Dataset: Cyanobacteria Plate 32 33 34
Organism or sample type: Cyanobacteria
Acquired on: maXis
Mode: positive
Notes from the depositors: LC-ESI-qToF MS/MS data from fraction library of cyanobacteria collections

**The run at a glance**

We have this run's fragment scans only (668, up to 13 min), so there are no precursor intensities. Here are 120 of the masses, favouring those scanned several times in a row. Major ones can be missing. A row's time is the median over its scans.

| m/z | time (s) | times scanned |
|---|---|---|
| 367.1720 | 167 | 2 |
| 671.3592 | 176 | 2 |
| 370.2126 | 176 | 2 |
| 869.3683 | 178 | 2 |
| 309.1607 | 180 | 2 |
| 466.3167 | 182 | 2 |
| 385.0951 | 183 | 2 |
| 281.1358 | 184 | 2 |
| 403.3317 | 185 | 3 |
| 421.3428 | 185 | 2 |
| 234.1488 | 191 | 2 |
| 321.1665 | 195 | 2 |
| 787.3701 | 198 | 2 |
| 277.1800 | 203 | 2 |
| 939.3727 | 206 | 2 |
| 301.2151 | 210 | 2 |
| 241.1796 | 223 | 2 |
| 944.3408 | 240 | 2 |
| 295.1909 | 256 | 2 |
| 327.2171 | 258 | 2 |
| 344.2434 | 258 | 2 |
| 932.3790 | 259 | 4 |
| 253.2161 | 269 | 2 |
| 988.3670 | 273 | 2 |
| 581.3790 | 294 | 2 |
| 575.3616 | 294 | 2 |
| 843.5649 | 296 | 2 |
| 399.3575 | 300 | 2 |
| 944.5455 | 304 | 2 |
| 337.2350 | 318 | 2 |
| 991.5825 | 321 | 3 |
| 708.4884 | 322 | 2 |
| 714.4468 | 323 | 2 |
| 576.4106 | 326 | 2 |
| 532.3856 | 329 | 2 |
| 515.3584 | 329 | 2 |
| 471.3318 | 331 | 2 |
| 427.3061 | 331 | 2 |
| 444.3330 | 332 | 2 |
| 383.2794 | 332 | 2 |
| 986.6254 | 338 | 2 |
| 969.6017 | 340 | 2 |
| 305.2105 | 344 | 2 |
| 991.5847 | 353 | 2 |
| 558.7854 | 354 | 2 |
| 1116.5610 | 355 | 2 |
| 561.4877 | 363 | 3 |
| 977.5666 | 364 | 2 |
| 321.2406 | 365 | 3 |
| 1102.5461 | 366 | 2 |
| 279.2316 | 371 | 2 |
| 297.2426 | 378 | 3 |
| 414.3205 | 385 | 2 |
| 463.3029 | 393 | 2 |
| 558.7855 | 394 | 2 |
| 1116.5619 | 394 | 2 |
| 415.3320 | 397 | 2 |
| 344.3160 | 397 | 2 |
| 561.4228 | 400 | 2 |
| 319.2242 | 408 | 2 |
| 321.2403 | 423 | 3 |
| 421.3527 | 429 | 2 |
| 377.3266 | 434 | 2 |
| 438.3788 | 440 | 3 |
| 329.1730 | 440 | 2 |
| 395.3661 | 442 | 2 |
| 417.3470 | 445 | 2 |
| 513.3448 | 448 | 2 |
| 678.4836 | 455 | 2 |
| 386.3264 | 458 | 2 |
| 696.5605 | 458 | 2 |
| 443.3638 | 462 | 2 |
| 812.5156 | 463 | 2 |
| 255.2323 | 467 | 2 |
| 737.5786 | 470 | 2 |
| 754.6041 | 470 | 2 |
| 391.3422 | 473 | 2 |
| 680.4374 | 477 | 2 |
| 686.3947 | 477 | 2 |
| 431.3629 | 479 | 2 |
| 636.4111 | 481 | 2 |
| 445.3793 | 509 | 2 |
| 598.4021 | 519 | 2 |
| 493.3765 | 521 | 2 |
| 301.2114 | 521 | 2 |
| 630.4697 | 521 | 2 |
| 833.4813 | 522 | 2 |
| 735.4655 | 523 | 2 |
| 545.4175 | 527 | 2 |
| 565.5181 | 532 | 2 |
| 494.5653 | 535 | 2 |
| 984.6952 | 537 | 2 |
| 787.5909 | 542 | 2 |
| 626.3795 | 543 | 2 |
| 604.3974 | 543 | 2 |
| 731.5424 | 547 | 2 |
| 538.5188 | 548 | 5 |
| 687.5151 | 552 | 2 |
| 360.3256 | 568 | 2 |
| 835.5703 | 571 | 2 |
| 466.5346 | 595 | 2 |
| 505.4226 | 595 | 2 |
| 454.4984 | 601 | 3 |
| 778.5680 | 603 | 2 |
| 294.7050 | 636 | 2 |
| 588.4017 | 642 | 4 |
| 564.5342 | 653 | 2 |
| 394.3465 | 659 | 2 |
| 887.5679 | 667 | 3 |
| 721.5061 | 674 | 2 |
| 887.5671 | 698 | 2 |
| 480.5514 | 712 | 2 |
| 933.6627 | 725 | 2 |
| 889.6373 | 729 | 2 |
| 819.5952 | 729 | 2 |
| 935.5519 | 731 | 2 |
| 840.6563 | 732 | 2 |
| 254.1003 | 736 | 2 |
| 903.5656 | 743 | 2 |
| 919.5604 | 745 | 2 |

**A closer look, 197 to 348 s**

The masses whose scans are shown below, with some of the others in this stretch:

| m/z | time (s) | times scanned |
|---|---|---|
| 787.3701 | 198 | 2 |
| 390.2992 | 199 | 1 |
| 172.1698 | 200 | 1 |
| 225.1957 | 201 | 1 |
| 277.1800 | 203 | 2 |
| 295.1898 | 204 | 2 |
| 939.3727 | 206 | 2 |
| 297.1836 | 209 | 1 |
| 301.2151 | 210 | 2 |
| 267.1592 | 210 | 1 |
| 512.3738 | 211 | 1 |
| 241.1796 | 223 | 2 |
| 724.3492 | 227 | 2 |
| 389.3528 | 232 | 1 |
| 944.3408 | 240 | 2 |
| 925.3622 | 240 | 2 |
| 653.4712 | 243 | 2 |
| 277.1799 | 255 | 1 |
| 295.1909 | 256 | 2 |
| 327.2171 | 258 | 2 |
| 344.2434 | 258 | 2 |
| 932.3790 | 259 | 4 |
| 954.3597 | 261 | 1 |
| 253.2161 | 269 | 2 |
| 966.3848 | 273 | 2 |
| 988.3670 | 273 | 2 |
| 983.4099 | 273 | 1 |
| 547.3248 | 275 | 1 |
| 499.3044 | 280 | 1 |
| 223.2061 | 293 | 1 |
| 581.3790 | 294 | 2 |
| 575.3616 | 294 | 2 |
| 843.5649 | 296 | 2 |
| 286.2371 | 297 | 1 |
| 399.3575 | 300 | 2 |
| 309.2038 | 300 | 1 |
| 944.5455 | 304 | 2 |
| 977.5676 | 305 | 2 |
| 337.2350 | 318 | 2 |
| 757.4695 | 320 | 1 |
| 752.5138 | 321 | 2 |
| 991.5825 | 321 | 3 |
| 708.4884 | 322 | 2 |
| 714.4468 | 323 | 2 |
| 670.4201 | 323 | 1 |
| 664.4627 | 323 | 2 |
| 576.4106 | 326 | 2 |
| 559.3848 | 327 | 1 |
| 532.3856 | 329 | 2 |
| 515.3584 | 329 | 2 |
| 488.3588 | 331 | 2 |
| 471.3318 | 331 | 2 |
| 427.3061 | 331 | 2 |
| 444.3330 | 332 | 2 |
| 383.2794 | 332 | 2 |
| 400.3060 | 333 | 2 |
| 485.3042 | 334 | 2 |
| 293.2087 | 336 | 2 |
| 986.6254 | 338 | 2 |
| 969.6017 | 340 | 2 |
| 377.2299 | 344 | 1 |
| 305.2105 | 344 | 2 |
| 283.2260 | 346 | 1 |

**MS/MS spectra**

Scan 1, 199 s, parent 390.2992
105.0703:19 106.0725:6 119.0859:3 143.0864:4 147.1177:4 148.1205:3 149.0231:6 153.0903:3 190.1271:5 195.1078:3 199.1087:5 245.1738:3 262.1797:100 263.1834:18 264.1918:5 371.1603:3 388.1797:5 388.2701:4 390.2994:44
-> Tentative formulas, best first: C24H40NO3+, score 0.43. Fragments with one fitting formula: 105.0703 C8H9+.

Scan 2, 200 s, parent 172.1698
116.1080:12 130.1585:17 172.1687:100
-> Ion C10H22NO+, likely [M+H]+ of C10H21NO; structure open. Confidence 0.99. Likely class: Carboxylic acids and derivatives.
Structure candidates for C10H21NO [M+H]+, most likely first:
  N,N-Dibutylacetamide, CCCCN(CCCC)C(C)=O: 0.39
  none of these: 0.61
Assigned peaks:
  116.1080 C6H14NO+ (loss of C4H8)
  130.1585 C8H20N+ (loss of C2H2O)
  172.1687 C10H22NO+ (precursor)

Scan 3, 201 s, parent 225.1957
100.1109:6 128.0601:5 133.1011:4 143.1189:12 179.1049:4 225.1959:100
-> Best structure, with high confidence: Dicyclohexylurea, O=C(NC1CCCCC1)NC1CCCCC1 (C13H24N2O, [M+H]+). Confidence 0.93. Likely class: Organic carbonic acids and derivatives.
Structure candidates for C13H24N2O [M+H]+, most likely first:
  Dicyclohexylurea, O=C(NC1CCCCC1)NC1CCCCC1: 0.93
  none of these: 0.07
Assigned peaks:
  100.1109 C6H14N+ (piece *NC1CCCCC1)
  133.1011 C10H13+
  143.1189 C7H15N2O+ (piece *NC(=O)NC1CCCCC1)
  225.1959 C13H25N2O+ (precursor)

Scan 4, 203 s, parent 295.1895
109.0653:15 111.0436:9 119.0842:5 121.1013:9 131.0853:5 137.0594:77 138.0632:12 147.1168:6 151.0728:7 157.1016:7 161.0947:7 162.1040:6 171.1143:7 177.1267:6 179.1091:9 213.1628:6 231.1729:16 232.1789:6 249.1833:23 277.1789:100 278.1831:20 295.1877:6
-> Ion C17H27O4+, likely [M+H]+ of C17H26O4; structure open. Confidence 0.74.
Assigned peaks:
  109.0653 C7H9O+
  111.0436 C6H7O2+
  121.1013 C9H13+
  131.0853 C10H11+
  137.0594 C8H9O2+
  147.1168 C11H15+
  157.1016 C12H13+
  177.1267 C12H17O+
  213.1628 C16H21+
  231.1729 C16H23O+ (loss of CH2O2 + H2O)
  249.1833 C16H25O2+ (loss of CH2O2)
  277.1789 C17H25O3+ (loss of H2O)
  295.1877 C17H27O4+ (precursor)

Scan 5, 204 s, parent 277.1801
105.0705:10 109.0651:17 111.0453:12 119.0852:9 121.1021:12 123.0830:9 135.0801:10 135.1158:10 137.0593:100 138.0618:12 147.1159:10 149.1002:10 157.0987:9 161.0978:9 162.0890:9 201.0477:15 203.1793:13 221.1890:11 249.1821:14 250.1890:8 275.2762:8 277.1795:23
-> Comes out with scan 4, and the two masses fit one molecule, C17H26O4, as [M+H]+ there and [M+H-H2O]+ here. So this ion is probably C17H25O3+.
Assigned peaks:
  105.0705 C8H9+
  109.0651 C7H9O+
  119.0852 C9H11+
  121.1021 C9H13+
  135.0801 C9H11O+
  135.1158 C10H15+
  137.0593 C8H9O2+
  147.1159 C11H15+
  203.1793 C15H23+ (loss of C2H2O3)
  221.1890 C15H25O+ (loss of C2O2)
  277.1795 C17H25O3+ (precursor)

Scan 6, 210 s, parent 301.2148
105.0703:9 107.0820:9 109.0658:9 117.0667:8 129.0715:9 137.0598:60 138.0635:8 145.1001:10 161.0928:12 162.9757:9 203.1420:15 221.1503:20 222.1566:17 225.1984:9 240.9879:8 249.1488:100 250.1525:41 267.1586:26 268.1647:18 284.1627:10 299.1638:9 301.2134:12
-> Fragments with one fitting formula: 109.0658 C7H9O+, 105.0703 C8H9+.

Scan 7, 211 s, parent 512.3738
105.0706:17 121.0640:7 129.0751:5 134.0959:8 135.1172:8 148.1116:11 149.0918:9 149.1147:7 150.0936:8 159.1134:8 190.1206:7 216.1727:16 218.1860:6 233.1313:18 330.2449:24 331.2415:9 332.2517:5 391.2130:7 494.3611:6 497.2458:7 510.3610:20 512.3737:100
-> Tentative composition C32H50NO4+.

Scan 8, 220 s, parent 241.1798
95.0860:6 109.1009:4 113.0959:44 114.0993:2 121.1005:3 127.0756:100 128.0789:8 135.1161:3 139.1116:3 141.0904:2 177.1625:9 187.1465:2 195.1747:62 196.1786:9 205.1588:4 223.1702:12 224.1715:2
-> Tentative composition C14H25O3+. Confidence 0.84.
Assigned peaks:
  95.0860 C7H11+
  113.0959 C7H13O+
  127.0756 C7H11O2+
  177.1625 C13H21+ (loss of CH2O2 + H2O)
  195.1747 C13H23O+ (loss of CH2O2)
  205.1588 C14H21O+ (loss of 2 H2O)
  223.1702 C14H23O2+ (loss of H2O)

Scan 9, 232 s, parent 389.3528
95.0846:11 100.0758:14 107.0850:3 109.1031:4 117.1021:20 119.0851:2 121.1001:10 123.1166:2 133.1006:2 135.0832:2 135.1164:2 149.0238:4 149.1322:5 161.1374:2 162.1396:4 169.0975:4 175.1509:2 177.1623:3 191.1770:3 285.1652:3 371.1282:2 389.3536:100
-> Tentative composition C25H45N2O+. Confidence 0.80.
Assigned peaks:
  95.0846 C7H11+
  100.0758 C5H10NO+
  107.0850 C8H11+
  117.1021 C5H13N2O+
  119.0851 C9H11+
  121.1001 C9H13+
  123.1166 C9H15+
  133.1006 C10H13+
  135.1164 C10H15+
  149.1322 C11H17+
  162.1396 C12H18+•
  389.3536 C25H45N2O+ (precursor)

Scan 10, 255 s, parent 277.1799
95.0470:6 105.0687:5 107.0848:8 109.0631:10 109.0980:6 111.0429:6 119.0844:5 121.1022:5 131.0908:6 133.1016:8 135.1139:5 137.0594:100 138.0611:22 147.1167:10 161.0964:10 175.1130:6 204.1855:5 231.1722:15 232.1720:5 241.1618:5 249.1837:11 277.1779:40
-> The ion is C17H25O3+. Confidence 0.99.
Assigned peaks:
  105.0687 C8H9+
  107.0848 C8H11+
  111.0429 C6H7O2+
  119.0844 C9H11+
  121.1022 C9H13+
  133.1016 C10H13+
  137.0594 C8H9O2+
  147.1167 C11H15+
  161.0964 C11H13O+
  249.1837 C16H25O2+ (loss of CO)
  277.1779 C17H25O3+ (precursor)

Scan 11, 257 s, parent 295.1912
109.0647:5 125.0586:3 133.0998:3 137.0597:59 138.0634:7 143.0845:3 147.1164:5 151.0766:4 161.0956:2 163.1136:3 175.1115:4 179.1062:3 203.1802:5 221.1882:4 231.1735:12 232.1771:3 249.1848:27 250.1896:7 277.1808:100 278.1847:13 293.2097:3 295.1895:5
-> Ion C17H27O4+, likely [M+H]+ of C17H26O4; structure open. Confidence 0.75.
Assigned peaks:
  109.0647 C7H9O+
  137.0597 C8H9O2+
  147.1164 C11H15+
  203.1802 C15H23+ (loss of C2H4O4)
  231.1735 C16H23O+ (loss of CH2O2 + H2O)
  249.1848 C16H25O2+ (loss of CH2O2)
  277.1808 C17H25O3+ (loss of H2O)
  295.1895 C17H27O4+ (precursor)

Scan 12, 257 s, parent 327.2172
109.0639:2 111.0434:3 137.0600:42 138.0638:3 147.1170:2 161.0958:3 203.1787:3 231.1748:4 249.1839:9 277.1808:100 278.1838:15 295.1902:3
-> Ion C18H31O5+, likely [M+H]+ of C18H30O5; structure open. Confidence 0.95.
Structure candidates for C18H30O5 [M+H]+, most likely first:
  11-(2-methoxy-3,4-dimethyl-5-oxofuran-2-yl)undecanoic acid, COC1(CCCCCCCCCCC(=O)O)OC(=O)C(C)=C1C: 0.41
  COC(=O)CCCCCCCCCCC1(O)OC(=O)C(C)=C1C: 0.11
  none of these: 0.48
Assigned peaks:
  137.0600 C8H9O2+
  249.1839 C16H25O2+ (loss of C2H6O3)
  277.1808 C17H25O3+

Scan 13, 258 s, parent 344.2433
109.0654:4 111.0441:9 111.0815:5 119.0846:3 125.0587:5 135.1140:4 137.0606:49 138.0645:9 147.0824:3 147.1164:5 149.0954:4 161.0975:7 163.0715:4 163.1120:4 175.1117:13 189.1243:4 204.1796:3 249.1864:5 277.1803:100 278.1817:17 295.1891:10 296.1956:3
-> Comes out with scan 12, and the two masses fit one molecule, C18H30O5, as [M+H]+ there and [M+NH4]+ here. That would make the ion C18H34NO5+.
Structure candidates for C18H30O5 [M+NH4]+, most likely first:
  11-(2-methoxy-3,4-dimethyl-5-oxofuran-2-yl)undecanoic acid, COC1(CCCCCCCCCCC(=O)O)OC(=O)C(C)=C1C: 0.21
  COC(=O)CCCCCCCCCCC1(O)OC(=O)C(C)=C1C: 0.05
  methyl 13-oxo-13-(2-oxooxolan-3-yl)tridecanoate, COC(=O)CCCCCCCCCCCC(=O)C1CCOC1=O: 0.04
  none of these: 0.70
Assigned peaks:
  111.0441 C6H7O2+
  125.0587 C7H9O2+
  137.0606 C8H9O2+
  147.1164 C11H15+
  163.1120 C11H15O+
  175.1117 C12H15O+
  249.1864 C16H25O2+
  277.1803 C17H25O3+
  295.1891 C17H27O4+

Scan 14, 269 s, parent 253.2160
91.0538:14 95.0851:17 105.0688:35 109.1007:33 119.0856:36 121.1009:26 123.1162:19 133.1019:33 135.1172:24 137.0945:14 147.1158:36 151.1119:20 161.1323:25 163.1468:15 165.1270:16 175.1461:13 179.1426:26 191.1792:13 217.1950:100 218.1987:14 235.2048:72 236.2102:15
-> The ion is C16H29O2+. Confidence 1.00.
Assigned peaks:
  91.0538 C7H7+
  95.0851 C7H11+
  105.0688 C8H9+
  109.1007 C8H13+
  119.0856 C9H11+
  121.1009 C9H13+
  123.1162 C9H15+
  133.1019 C10H13+
  135.1172 C10H15+
  151.1119 C10H15O+
  165.1270 C11H17O+ (loss of C5H12O)
  179.1426 C12H19O+ (loss of C4H10O)
  191.1792 C14H23+ (loss of C2H6O2)
  217.1950 C16H25+ (loss of 2 H2O)
  235.2048 C16H27O+ (loss of H2O)

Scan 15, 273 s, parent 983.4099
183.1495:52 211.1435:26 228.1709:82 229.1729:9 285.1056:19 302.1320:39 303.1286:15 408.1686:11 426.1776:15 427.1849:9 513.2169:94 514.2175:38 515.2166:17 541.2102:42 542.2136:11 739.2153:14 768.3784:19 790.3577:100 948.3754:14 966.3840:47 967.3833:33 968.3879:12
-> Neutral losses: NH3 to 966.3840, H2O + NH3 to 948.3754.

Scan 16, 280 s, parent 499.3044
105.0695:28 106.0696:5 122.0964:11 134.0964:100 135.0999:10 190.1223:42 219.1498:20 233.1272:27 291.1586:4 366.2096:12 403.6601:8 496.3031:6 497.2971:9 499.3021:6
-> Fragments with one fitting formula: 134.0964 C9H12N+, 122.0964 C8H12N+, 105.0695 C8H9+.

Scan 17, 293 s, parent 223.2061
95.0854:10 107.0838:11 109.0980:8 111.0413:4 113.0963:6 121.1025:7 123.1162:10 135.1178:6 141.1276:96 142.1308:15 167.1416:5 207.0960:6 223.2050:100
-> Ion C15H27O+, likely [M+H]+ of C15H26O; structure open. Confidence 0.94.
Assigned peaks:
  95.0854 C7H11+
  113.0963 C7H13O+
  123.1162 C9H15+
  141.1276 C9H17O+ (loss of C6H10)
  223.2050 C15H27O+ (precursor)

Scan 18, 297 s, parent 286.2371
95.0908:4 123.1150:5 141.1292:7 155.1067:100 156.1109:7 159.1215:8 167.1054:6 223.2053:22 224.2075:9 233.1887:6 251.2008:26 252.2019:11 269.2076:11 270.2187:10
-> Tentative composition C16H32NO3+. Confidence 0.78.
Assigned peaks:
  155.1067 C9H15O2+
  223.2053 C15H27O+ (loss of CH5NO2)
  233.1887 C16H25O+ (loss of 2 H2O + NH3)
  251.2008 C16H27O2+ (loss of H2O + NH3)

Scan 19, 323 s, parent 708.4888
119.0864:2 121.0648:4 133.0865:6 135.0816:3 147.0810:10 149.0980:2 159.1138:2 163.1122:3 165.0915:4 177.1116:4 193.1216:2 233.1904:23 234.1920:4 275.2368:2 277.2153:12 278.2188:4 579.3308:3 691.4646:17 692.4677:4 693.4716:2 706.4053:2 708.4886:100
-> Ion C36H70NO12+, likely [M+NH4]+ of C36H66O12; structure open. Confidence 0.94.
Structure candidates for C36H66O12 [M+NH4]+, most likely first:
  Octoxynol-11, CC(C)(C)CC(C)(C)c1ccc(OCCOCCOCCOCCOCCOCCOCCOCCOCCOCCOCCO)cc1: 0.51
  CCCCCCCCc1ccc(OCCOCCOCCOCCOCCOCCOCCOCCOCCOCCOCCO)cc1: 0.11
  none of these: 0.38
Assigned peaks:
  119.0864 C9H11+
  121.0648 C8H9O+
  133.0865 C6H13O3+
  147.0810 C10H11O+
  163.1122 C11H15O+
  165.0915 C10H13O2+
  177.1116 C8H17O4+
  193.1216 C12H17O2+
  233.1904 C16H25O+
  275.2368 C19H31O+
  277.2153 C18H29O2+
  691.4646 C36H67O12+ (loss of NH3)
  708.4886 C36H70NO12+ (precursor)

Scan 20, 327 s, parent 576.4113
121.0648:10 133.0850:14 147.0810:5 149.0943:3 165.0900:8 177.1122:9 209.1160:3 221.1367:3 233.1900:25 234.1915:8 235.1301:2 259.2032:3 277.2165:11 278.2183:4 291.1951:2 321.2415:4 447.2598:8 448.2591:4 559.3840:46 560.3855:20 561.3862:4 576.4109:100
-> Likely Anapoe-X-114, CC(C)(C)CC(C)(C)c1ccc(OCCOCCOCCOCCOCCOCCOCCOCCO)cc1 (C30H54O9, [M+NH4]+). Confidence 0.73. Likely class: Benzene and substituted derivatives.
Structure candidates for C30H54O9 [M+NH4]+, most likely first:
  Anapoe-X-114, CC(C)(C)CC(C)(C)c1ccc(OCCOCCOCCOCCOCCOCCOCCOCCO)cc1: 0.73
  CCCCCCCCc1ccc(OCCOCCOCCOCCOCCOCCOCCOCCO)cc1: 0.04
  none of these: 0.23
Assigned peaks:
  121.0648 C8H9O+
  133.0850 C6H13O3+ (piece *CCOCCOCCO)
  147.0810 C10H11O+
  165.0900 C10H13O2+
  177.1122 C8H17O4+ (piece *CCOCCOCCOCCO)
  209.1160 C12H17O3+
  221.1367 C10H21O5+ (piece *CCOCCOCCOCCOCCO)
  233.1900 C16H25O+ (piece *CCOc1ccc(C(C)(C)CC(C)(C)C)cc1)
  277.2165 C18H29O2+ (piece *CCOCCOc1ccc(C(C)(C)CC(C)(C)C)cc1)
  291.1951 C18H27O3+
  447.2598 C22H39O9+ (piece *c1ccc(OCCOCCOCCOCCOCCOCCOCCOCCO)cc1)
  559.3840 C30H55O9+ (loss of NH3)
  576.4109 C30H58NO9+ (precursor)

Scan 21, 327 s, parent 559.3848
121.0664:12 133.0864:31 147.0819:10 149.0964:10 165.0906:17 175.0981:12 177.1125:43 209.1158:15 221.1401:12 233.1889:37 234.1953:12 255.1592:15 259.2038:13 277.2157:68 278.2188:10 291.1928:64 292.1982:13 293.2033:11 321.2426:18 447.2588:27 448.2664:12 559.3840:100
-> Appears at about the same time as scan 20, and the two masses fit one molecule, C30H54O9, as [M+NH4]+ there and [M+H]+ here. The ion is then C30H55O9+.
Structure candidates for C30H54O9 [M+H]+, most likely first:
  Anapoe-X-114, CC(C)(C)CC(C)(C)c1ccc(OCCOCCOCCOCCOCCOCCOCCOCCO)cc1: 0.46
  none of these: 0.54
Assigned peaks:
  133.0864 C6H13O3+
  149.0964 C10H13O+
  165.0906 C10H13O2+
  177.1125 C8H17O4+
  209.1158 C12H17O3+
  233.1889 C16H25O+
  255.1592 C14H23O4+
  259.2038 C18H27O+
  277.2157 C18H29O2+
  321.2426 C20H33O3+
  447.2588 C22H39O9+
  559.3840 C30H55O9+ (precursor)

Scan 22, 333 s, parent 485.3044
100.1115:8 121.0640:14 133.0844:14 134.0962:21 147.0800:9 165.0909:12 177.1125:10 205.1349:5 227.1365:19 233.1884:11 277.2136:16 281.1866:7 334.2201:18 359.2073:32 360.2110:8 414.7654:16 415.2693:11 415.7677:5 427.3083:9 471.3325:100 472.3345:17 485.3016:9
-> Fragments with one fitting formula: 134.0962 C9H12N+, 100.1115 C6H14N+.

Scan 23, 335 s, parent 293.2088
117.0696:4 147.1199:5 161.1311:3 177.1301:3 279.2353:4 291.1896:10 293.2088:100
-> The ion is C16H30NaO3+. This ion alone may not settle the call.

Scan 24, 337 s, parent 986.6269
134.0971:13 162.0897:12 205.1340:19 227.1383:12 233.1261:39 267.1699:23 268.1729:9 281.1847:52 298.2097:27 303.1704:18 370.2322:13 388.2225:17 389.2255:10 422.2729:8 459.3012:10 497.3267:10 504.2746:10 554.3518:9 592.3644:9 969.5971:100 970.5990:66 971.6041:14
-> Tentative composition C50H84N9O11+. This ion alone may not settle the call. Confidence 0.78.
Assigned peaks:
  134.0971 C9H12N+
  162.0897 C8H10N4+•
  205.1340 C12H17N2O+
  227.1383 C11H19N2O3+
  233.1261 C9H13N8+
  267.1699 C14H23N2O3+
  303.1704 C17H23N2O3+
  969.5971 C50H81N8O11+ (loss of NH3)
  970.5990 C49H80N9O11+ (loss of CH4)

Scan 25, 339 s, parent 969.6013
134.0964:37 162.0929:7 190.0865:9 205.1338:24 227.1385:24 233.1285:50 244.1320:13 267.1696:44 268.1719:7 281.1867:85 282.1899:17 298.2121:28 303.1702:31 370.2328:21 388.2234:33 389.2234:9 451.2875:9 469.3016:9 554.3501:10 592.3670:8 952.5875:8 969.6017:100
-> Ion C50H81N8O11+, likely [M+H]+ of C50H80N8O11; structure open. Confidence 0.98. Likely class: Peptidomimetics.
Assigned peaks:
  134.0964 C9H12N+
  190.0865 C11H12NO2+
  205.1338 C12H17N2O+
  227.1385 C11H19N2O3+
  233.1285 C13H17N2O2+
  267.1696 C14H23N2O3+
  281.1867 C15H25N2O3+
  298.2121 C15H28N3O3+
  303.1702 C17H23N2O3+
  969.6017 C50H81N8O11+ (precursor)

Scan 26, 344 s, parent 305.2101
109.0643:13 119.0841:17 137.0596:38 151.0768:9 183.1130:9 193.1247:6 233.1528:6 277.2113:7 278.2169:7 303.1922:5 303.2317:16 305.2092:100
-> Tentative composition C19H29O3+. This ion alone may not settle the call.

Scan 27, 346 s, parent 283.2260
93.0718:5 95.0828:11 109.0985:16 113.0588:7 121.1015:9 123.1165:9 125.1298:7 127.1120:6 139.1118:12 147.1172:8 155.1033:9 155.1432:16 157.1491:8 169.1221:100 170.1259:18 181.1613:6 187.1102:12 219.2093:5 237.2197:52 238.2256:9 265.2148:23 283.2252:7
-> The ion is C17H31O3+. Confidence 0.94.
Assigned peaks:
  113.0588 C6H9O2+
  121.1015 C9H13+
  123.1165 C9H15+
  127.1120 C8H15O+
  139.1118 C9H15O+
  147.1172 C11H15+
  155.1432 C10H19O+
  169.1221 C10H17O2+
  219.2093 C16H27+ (loss of CH2O2 + H2O)
  237.2197 C16H29O+ (loss of CH2O2)
  265.2148 C17H29O2+ (loss of H2O)
  283.2252 C17H31O3+ (precursor)

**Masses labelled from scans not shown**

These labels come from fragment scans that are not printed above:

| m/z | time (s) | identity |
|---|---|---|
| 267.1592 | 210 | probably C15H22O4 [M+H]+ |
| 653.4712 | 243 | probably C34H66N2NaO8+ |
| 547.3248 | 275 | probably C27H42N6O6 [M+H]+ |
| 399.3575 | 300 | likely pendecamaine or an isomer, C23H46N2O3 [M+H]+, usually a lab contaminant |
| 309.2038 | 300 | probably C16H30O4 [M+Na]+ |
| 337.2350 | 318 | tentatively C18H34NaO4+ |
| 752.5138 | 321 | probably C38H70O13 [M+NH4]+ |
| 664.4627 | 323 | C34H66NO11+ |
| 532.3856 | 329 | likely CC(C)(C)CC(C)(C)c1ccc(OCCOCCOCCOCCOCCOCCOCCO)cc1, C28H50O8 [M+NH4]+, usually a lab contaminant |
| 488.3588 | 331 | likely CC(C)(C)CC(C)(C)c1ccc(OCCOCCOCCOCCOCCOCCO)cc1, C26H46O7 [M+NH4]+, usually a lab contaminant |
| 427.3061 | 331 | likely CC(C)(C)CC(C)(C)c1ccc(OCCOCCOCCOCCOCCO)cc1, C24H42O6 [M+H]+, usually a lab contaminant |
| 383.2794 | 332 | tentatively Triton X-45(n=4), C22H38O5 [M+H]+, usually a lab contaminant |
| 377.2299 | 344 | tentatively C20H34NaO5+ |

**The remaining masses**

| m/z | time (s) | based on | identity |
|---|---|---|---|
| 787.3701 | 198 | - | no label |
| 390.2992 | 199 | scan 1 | no label |
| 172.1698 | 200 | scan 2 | probably C10H21NO [M+H]+ |
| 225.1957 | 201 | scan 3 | Dicyclohexylurea, C13H24N2O [M+H]+, usually a lab contaminant |
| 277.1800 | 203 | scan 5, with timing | probably [M+H-H2O]+ of the molecule that gives 295.1898 (C17H26O4) |
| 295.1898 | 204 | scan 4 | probably C17H26O4 [M+H]+ |
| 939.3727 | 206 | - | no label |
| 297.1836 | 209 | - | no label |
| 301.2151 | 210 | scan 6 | no label |
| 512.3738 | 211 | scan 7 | tentatively C32H50NO4+ |
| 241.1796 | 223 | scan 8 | tentatively C14H25O3+ |
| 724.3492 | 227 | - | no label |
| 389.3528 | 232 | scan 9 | tentatively C25H45N2O+ |
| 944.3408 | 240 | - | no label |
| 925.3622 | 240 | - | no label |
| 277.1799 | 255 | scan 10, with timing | probably [M+H-H2O]+ of the molecule that gives 295.1909 (C17H26O4) |
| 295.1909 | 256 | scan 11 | probably C17H26O4 [M+H]+ |
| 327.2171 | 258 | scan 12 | probably C18H30O5 [M+H]+ |
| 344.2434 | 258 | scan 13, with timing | probably [M+NH4]+ of the molecule that gives 327.2171 (C18H30O5) |
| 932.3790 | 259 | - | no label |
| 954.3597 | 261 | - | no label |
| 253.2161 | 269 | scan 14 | C16H29O2+ |
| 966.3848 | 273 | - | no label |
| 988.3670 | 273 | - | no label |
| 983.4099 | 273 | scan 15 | no label |
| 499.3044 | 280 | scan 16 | no label |
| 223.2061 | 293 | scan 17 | probably C15H26O [M+H]+ |
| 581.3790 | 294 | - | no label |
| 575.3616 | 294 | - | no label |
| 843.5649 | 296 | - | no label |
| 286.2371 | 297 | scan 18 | tentatively C16H32NO3+ |
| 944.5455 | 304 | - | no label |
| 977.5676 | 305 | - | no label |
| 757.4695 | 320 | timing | probably [M+Na]+ of the molecule that gives 752.5138 (C38H70O13) |
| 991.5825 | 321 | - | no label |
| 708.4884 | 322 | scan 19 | probably C36H66O12 [M+NH4]+ |
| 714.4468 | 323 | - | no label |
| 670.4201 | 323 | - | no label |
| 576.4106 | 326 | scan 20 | likely Anapoe-X-114, C30H54O9 [M+NH4]+, usually a lab contaminant |
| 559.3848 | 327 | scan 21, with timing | probably [M+H]+ of the molecule that gives 576.4106 (likely Anapoe-X-114), usually a lab contaminant |
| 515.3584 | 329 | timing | probably [M+H]+ of the molecule that gives 532.3856 (C28H50O8), usually a lab contaminant |
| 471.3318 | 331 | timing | probably [M+H]+ of the molecule that gives 488.3588 (C26H46O7), usually a lab contaminant |
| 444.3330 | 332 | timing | probably [M+NH4]+ of the molecule that gives 427.3061 (likely CC(C)(C)CC(C)(C)c1ccc(OCCOCCOCCOCCOCCO)cc1), usually a lab contaminant |
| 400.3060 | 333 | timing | probably [M+NH4]+ of the molecule that gives 383.2794 (tentatively Triton X-45(n=4)), usually a lab contaminant |
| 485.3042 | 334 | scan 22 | no label |
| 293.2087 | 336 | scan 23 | probably C16H30NaO3+ |
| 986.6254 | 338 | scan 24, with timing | probably [M+NH4]+ of the molecule that gives 969.6017 (C50H80N8O11) |
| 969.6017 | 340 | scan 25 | probably C50H80N8O11 [M+H]+ |
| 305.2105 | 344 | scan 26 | tentatively C19H29O3+ |
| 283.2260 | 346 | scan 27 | C17H31O3+ |

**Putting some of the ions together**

- At 204 s, 2 masses probably come from one molecule, C17H26O4: 295.1898 [M+H]+ and 277.1800 [M+H-H2O]+.
- At 256 s, 2 masses probably come from one molecule, C17H26O4: 295.1909 [M+H]+ and 277.1799 [M+H-H2O]+.
- At 258 s, 2 masses probably come from one molecule, C18H30O5: 327.2171 [M+H]+ and 344.2434 [M+NH4]+.
- At 321 s, 2 masses probably come from one molecule, C38H70O13: 752.5138 [M+NH4]+ and 757.4695 [M+Na]+.
- At 326 s, 2 masses probably come from one molecule, likely Anapoe-X-114 (C30H54O9), usually a lab contaminant: 576.4106 [M+NH4]+ and 559.3848 [M+H]+.
- At 329 s, 2 masses probably come from one molecule, likely CC(C)(C)CC(C)(C)c1ccc(OCCOCCOCCOCCOCCOCCOCCO)cc1 (C28H50O8), usually a lab contaminant: 532.3856 [M+NH4]+ and 515.3584 [M+H]+.
- At 331 s, 2 masses probably come from one molecule, likely CC(C)(C)CC(C)(C)c1ccc(OCCOCCOCCOCCOCCOCCO)cc1 (C26H46O7), usually a lab contaminant: 488.3588 [M+NH4]+ and 471.3318 [M+H]+.
- At 331 s, 2 masses probably come from one molecule, likely CC(C)(C)CC(C)(C)c1ccc(OCCOCCOCCOCCOCCO)cc1 (C24H42O6), usually a lab contaminant: 427.3061 [M+H]+ and 444.3330 [M+NH4]+.
- At 332 s, 2 masses probably come from one molecule, tentatively Triton X-45(n=4) (C22H38O5), usually a lab contaminant: 383.2794 [M+H]+ and 400.3060 [M+NH4]+.
- At 340 s, 2 masses probably come from one molecule, C50H80N8O11: 969.6017 [M+H]+ and 986.6254 [M+NH4]+.